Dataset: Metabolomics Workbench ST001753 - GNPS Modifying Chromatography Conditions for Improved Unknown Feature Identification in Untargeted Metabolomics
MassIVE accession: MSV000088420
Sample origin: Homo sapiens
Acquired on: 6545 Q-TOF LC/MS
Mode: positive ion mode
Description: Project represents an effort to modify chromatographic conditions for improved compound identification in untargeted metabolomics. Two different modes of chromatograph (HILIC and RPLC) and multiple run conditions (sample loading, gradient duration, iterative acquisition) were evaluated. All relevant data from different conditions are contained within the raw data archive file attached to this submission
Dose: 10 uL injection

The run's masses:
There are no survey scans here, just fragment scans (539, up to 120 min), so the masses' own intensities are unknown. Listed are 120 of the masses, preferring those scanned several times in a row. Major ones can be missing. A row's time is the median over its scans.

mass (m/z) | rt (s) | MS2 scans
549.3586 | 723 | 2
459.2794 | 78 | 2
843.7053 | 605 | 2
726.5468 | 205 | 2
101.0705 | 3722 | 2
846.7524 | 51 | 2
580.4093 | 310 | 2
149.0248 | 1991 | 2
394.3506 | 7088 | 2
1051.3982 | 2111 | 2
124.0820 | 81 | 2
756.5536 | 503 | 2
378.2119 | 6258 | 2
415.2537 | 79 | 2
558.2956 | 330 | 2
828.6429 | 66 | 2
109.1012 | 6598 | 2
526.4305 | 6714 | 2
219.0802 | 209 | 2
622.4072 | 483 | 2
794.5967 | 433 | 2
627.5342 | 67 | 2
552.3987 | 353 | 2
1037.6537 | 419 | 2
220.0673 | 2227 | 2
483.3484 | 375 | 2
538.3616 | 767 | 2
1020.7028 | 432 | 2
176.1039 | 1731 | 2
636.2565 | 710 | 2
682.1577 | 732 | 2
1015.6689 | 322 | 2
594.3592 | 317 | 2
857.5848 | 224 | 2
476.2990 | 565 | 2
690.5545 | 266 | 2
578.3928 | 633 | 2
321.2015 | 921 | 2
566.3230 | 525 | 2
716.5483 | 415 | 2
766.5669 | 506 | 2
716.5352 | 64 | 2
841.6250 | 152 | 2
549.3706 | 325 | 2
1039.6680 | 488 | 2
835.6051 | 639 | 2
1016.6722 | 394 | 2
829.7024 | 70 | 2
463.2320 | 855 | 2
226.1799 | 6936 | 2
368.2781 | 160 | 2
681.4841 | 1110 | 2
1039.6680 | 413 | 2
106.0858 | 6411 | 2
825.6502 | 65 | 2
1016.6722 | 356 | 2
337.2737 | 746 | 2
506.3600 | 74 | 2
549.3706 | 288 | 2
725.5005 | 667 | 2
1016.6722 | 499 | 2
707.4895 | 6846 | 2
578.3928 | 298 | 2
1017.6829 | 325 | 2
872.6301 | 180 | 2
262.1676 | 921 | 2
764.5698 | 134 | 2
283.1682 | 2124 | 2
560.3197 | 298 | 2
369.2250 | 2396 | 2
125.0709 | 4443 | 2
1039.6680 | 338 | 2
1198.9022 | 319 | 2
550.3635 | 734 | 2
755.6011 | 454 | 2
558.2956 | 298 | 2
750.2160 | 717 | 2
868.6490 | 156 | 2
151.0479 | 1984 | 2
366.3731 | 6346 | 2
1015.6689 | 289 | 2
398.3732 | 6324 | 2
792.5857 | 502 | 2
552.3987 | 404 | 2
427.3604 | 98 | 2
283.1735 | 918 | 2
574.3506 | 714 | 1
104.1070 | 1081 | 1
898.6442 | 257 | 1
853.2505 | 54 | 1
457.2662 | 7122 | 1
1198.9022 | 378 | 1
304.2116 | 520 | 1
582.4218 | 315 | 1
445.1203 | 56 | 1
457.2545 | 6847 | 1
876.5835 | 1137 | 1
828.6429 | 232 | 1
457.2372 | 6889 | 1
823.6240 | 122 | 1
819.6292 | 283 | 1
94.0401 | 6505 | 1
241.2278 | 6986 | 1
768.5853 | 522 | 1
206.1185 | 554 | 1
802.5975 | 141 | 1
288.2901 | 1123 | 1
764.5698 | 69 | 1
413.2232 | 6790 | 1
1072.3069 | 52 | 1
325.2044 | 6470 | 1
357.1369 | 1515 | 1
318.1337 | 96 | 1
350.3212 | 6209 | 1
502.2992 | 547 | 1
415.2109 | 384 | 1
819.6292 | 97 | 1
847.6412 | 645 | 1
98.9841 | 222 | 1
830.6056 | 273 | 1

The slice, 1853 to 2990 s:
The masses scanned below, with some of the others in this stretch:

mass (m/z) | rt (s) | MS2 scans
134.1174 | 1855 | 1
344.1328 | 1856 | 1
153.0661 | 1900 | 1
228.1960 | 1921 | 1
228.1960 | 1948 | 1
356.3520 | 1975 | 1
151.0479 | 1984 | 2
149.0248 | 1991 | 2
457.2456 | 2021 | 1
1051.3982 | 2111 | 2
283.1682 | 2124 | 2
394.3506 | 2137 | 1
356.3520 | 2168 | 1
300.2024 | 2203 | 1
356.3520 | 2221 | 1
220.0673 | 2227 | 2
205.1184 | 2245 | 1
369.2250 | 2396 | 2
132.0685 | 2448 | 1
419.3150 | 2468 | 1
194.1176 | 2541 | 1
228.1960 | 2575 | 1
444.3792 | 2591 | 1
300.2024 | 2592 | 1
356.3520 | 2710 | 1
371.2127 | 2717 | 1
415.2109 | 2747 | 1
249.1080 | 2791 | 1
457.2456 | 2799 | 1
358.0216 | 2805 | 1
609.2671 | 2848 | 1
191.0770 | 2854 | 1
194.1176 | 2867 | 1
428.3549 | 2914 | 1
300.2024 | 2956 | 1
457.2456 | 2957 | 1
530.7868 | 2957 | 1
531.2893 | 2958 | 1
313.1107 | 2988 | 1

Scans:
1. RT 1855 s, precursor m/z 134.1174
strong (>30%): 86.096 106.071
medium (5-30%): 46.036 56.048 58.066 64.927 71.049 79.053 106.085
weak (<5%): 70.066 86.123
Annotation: C6H16NO2+; most likely C6H15NO2 as [M+H]+. No structure assigned.
Peak formulas, by exact mass:
106.085 C4H12NO2+
86.096 C5H12N+
71.049 C4H7O+
58.066 C3H8N+
56.048 C3H6N+

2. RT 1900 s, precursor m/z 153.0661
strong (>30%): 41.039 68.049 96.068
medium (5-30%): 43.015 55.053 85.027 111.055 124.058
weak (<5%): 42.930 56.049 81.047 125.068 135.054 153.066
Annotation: The ion is C7H9N2O2+.
Candidates for C7H10N2O3 [M+H-H2O]+, with the chance of each:
1-methyl-5-imidazolelactic acid, Cn1cncc1CC(O)C(=O)O, p=10%
not listed, p=90%
Peak formulas, by exact mass:
153.066 C7H9N2O2+ precursor
111.055 C5H7N2O+
85.027 C4H5O2+
68.049 C4H6N+
55.053 C4H7+
41.039 C3H5+

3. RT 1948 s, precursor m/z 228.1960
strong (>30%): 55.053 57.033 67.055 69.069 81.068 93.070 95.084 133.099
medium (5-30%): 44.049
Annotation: C13H26NO2+; most likely C13H25NO2 as [M+H]+. No structure assigned.
Candidates for C13H25NO2 [M+H]+, with the chance of each:
13-aminotridec-8-enoic acid, NCCCCC=CCCCCCCC(=O)O, p=28%
CC1CCCC(CCCCCCC(=O)O)N1 (in silico), p=6%
not listed, p=66%
Peak formulas, by exact mass:
93.070 C7H9+
69.069 C5H9+
67.055 C5H7+
57.033 C3H5O+
55.053 C4H7+
44.049 C2H6N+

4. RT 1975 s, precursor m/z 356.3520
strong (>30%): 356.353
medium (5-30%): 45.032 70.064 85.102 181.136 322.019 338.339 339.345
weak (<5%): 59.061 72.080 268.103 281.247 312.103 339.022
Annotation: The ion is C22H46NO2+.

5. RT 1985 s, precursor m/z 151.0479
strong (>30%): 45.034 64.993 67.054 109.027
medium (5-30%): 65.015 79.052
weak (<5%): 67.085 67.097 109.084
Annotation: Ion formula probably C5H8N2NaO2+.
Candidates for C5H8N2O2 [M+Na]+, with the chance of each:
5,6-dihydro thymine, CC1CNC(=O)NC1=O, p=21%
not listed, p=79%
Peak formulas, by exact mass:
67.054 C5H7+
45.034 C2H5O+

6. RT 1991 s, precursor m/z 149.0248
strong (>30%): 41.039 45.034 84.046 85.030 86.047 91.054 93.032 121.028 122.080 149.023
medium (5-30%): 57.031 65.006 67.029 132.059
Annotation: Small ions: 45.034 C2H5O+, 41.039 C3H5+. No formula scored well. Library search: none.

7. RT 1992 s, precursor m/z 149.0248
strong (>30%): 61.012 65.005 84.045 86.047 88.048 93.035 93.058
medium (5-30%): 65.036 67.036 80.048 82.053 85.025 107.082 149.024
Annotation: Small ions: 84.045 C4H6NO+. No formula scored well. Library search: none.

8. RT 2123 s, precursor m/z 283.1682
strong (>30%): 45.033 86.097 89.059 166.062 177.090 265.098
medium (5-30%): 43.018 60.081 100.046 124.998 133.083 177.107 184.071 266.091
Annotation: Small ions: 89.059 C4H9O2+, 86.097 C5H12N+, 60.081 C3H10N+, 45.033 C2H5O+, 43.018 C2H3O+. No formula scored well. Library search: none.

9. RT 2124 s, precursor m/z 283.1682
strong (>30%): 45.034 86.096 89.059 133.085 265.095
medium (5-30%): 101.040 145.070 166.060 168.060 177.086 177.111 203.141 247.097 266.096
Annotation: Small ions: 89.059 C4H9O2+, 86.096 C5H12N+, 45.034 C2H5O+. No formula scored well. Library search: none.

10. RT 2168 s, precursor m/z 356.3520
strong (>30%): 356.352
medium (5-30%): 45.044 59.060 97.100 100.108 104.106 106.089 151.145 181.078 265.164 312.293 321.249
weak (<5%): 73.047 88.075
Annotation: Small ions: 104.106 C5H14NO+, 97.100 C7H13+, 88.075 C4H10NO+, 59.060 C2H7N2+. No formula scored well. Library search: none.

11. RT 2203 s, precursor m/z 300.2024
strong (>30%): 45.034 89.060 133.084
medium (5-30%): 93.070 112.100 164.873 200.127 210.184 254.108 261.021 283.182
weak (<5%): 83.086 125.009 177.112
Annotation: The ion is C12H30NO7+.
Peak formulas, by exact mass:
200.127 C10H18NO3+
93.070 C7H9+
89.060 C4H9O2+
45.034 C2H5O+

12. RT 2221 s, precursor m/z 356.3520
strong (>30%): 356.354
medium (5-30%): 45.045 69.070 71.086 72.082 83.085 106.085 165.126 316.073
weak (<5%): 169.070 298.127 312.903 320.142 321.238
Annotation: Ion formula probably C22H46NO2+.
Candidates for C22H45NO2 [M+H]+, with the chance of each:
n-oleyldiethanolamine, CCCCCCCCC=CCCCCCCCCN(CCO)CCO, p=9%
not listed, p=91%
Peak formulas, by exact mass:
356.354 C22H46NO2+ precursor
165.126 C11H17O+
106.085 C4H12NO2+
83.085 C6H11+
72.082 C4H10N+
71.086 C5H11+
69.070 C5H9+

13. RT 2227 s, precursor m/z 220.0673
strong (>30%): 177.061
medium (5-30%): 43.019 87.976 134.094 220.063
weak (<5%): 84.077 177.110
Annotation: Mass differences fit HNCO to 177.061. No formula scored well. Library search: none.

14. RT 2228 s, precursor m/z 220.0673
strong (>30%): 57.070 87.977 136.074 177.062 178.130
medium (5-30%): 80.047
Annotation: Mass differences fit HNCO to 177.062. Small ions: 57.070 C4H9+. No formula scored well. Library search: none.

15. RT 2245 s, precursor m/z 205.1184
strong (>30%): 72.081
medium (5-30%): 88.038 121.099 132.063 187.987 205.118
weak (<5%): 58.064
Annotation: C8H17N2O4+; most likely C8H16N2O4 as [M+H]+. No structure assigned. Likely class: Carboxylic acids and derivatives.
Candidates for C8H16N2O4 [M+H]+, with the chance of each:
2-[carboxymethyl-[2-(dimethylamino)ethyl]amino]acetic acid, CN(C)CCN(CC(=O)O)CC(=O)O, p=11%
not listed, p=89%
Peak formulas, by exact mass:
205.118 C8H17N2O4+ precursor
88.038 C3H6NO2+
72.081 C4H10N+
58.064 C3H8N+

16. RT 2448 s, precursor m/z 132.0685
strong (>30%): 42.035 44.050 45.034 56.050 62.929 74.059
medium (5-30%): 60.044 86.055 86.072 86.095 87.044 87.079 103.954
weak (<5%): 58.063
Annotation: C5H10NO3+; most likely C5H9NO3 as [M+H]+. No structure assigned.
Peak formulas, by exact mass:
87.044 C4H7O2+
74.059 C3H8NO+
60.044 C2H6NO+
56.050 C3H6N+
45.034 C2H5O+
44.050 C2H6N+
42.035 C2H4N+

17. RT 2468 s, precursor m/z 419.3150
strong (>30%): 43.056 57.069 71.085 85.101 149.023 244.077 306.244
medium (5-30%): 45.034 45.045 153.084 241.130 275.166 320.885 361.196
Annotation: C26H43O4+; most likely C26H42O4 as [M+H]+. No structure assigned.
Candidates for C26H42O4 [M+H]+, with the chance of each:
Bis(3,5,5-trimethylhexyl) phthalate, CC(CCOC(=O)c1ccccc1C(=O)OCCC(C)CC(C)(C)C)CC(C)(C)C, p=14%
Diisononyl phthalate, CC(C)CCCCCCOC(=O)c1ccccc1C(=O)OCCCCCCC(C)C, p=11%
Octyl decyl phthalate, CCCCCCCCCCOC(=O)c1ccccc1C(=O)OCCCCCCCC, p=5%
bis(4,5,5-trimethylhexyl) benzene-1,2-dicarboxylate, CC(CCCOC(=O)c1ccccc1C(=O)OCCCC(C)C(C)(C)C)C(C)(C)C, p=3%
not listed, p=67%
Peak formulas, by exact mass:
149.023 C8H5O3+
85.101 C6H13+
71.085 C5H11+
57.069 C4H9+
45.034 C2H5O+

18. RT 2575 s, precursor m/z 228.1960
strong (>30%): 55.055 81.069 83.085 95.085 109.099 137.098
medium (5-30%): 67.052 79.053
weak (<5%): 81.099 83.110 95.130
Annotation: The ion is C13H26NO2+.
Peak formulas, by exact mass:
95.085 C7H11+
83.085 C6H11+
81.069 C6H9+
55.055 C4H7+

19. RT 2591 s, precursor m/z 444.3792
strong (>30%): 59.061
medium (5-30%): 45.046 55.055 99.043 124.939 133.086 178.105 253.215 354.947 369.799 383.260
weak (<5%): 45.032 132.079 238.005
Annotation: Small ions: 59.061 C2H7N2+, 55.055 C4H7+. Ranked ion formulas (unconfirmed): C24H50N3O4+, score 0.35. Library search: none.

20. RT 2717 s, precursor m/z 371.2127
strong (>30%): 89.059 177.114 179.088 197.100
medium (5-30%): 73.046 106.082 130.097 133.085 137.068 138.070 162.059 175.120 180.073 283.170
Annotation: The ion is C12H28N8NaO4+.
Peak formulas, by exact mass:
177.114 C9H13N4+
137.068 C5H10N2NaO+
130.097 C5H12N3O+
89.059 C4H9O2+

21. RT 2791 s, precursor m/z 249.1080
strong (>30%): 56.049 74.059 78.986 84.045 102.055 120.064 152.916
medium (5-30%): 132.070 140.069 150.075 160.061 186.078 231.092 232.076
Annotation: Likely gamma-glutamylthreonine, CC(O)C(NC(=O)CCC(N)C(=O)O)C(=O)O (C9H16N2O6, [M+H]+).
Candidates for C9H16N2O6 [M+H]+, with the chance of each:
gamma-glutamylthreonine, CC(O)C(NC(=O)CCC(N)C(=O)O)C(=O)O, p=75%
not listed, p=25%
Peak formulas, by exact mass:
160.061 C6H10NO4+ (piece *CC(=O)NC(C(=O)O)C(C)O)
150.075 C5H12NO4+
120.064 C4H10NO3+ (piece *NC(C(=O)O)C(C)O)
102.055 C4H8NO2+ (piece *CCC(N)C(=O)O)
84.045 C4H6NO+
74.059 C3H8NO+
56.049 C3H6N+

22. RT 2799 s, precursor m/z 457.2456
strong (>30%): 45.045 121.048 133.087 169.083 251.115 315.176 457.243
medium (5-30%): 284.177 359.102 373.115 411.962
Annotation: Ranked ion formulas (unconfirmed): C24H33N4O5+, score 0.14. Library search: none.

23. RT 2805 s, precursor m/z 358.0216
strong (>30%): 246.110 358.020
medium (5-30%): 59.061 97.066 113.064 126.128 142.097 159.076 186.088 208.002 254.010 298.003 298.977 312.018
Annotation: Small ions: 126.128 C8H16N+, 97.066 C6H9O+, 59.061 C2H7N2+. No formula scored well. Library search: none.

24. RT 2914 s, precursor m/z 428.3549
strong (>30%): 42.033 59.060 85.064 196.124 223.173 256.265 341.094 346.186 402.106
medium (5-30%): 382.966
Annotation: Small ions: 59.060 C2H7N2+, 42.033 C2H4N+. No formula scored well. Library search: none.

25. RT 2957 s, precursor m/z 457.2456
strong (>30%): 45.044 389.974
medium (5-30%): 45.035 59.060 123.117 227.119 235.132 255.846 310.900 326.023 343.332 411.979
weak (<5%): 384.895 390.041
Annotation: Small ions: 123.117 C9H15+, 59.060 C2H7N2+. No formula scored well. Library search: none.

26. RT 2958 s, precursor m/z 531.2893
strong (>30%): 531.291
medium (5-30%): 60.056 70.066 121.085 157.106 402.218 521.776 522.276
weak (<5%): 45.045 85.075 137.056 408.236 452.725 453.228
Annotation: Small ions: 121.085 C5H13O3+, 85.075 C4H9N2+, 70.066 C4H8N+. No formula scored well. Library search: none.

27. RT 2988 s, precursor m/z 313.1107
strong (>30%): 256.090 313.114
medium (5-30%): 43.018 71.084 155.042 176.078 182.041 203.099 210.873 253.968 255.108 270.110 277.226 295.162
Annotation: Small ions: 43.018 C2H3O+. No formula scored well. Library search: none.

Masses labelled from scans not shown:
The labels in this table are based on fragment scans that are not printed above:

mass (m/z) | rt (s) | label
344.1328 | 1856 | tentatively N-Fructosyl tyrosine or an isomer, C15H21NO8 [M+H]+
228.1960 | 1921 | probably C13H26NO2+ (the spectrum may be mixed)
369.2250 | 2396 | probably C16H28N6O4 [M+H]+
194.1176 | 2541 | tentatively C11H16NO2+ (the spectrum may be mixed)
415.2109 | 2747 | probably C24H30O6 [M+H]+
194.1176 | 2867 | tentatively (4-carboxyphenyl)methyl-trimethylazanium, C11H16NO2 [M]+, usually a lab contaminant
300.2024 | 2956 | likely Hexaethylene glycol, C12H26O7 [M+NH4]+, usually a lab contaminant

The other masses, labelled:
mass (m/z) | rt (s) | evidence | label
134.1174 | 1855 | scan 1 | probably C6H15NO2 [M+H]+
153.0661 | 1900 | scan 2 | C7H9N2O2+
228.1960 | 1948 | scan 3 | probably C13H25NO2 [M+H]+
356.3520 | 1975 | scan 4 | probably C22H46NO2+
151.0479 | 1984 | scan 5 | tentatively C5H8N2NaO2+
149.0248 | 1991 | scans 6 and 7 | unknown
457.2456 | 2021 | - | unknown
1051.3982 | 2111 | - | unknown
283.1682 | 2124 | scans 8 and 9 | unknown
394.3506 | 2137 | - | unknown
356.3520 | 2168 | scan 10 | unknown
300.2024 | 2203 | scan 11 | C12H30NO7+
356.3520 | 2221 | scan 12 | tentatively C22H46NO2+
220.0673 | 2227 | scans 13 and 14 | unknown
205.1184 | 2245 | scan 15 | probably C8H16N2O4 [M+H]+
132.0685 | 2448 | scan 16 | probably C5H9NO3 [M+H]+
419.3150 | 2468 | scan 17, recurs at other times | probably C26H42O4 [M+H]+ (perhaps background, or a peak's tail)
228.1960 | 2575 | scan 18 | C13H26NO2+
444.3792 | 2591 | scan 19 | unknown
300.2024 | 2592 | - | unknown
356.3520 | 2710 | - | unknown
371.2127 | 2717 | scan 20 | C12H28N8NaO4+
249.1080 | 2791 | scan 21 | likely gamma-glutamylthreonine, C9H16N2O6 [M+H]+
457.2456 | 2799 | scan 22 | unknown
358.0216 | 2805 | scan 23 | unknown
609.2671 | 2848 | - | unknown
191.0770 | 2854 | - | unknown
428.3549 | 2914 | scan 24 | unknown
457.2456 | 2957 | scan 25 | unknown
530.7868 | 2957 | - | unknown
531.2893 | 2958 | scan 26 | unknown
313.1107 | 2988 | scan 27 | unknown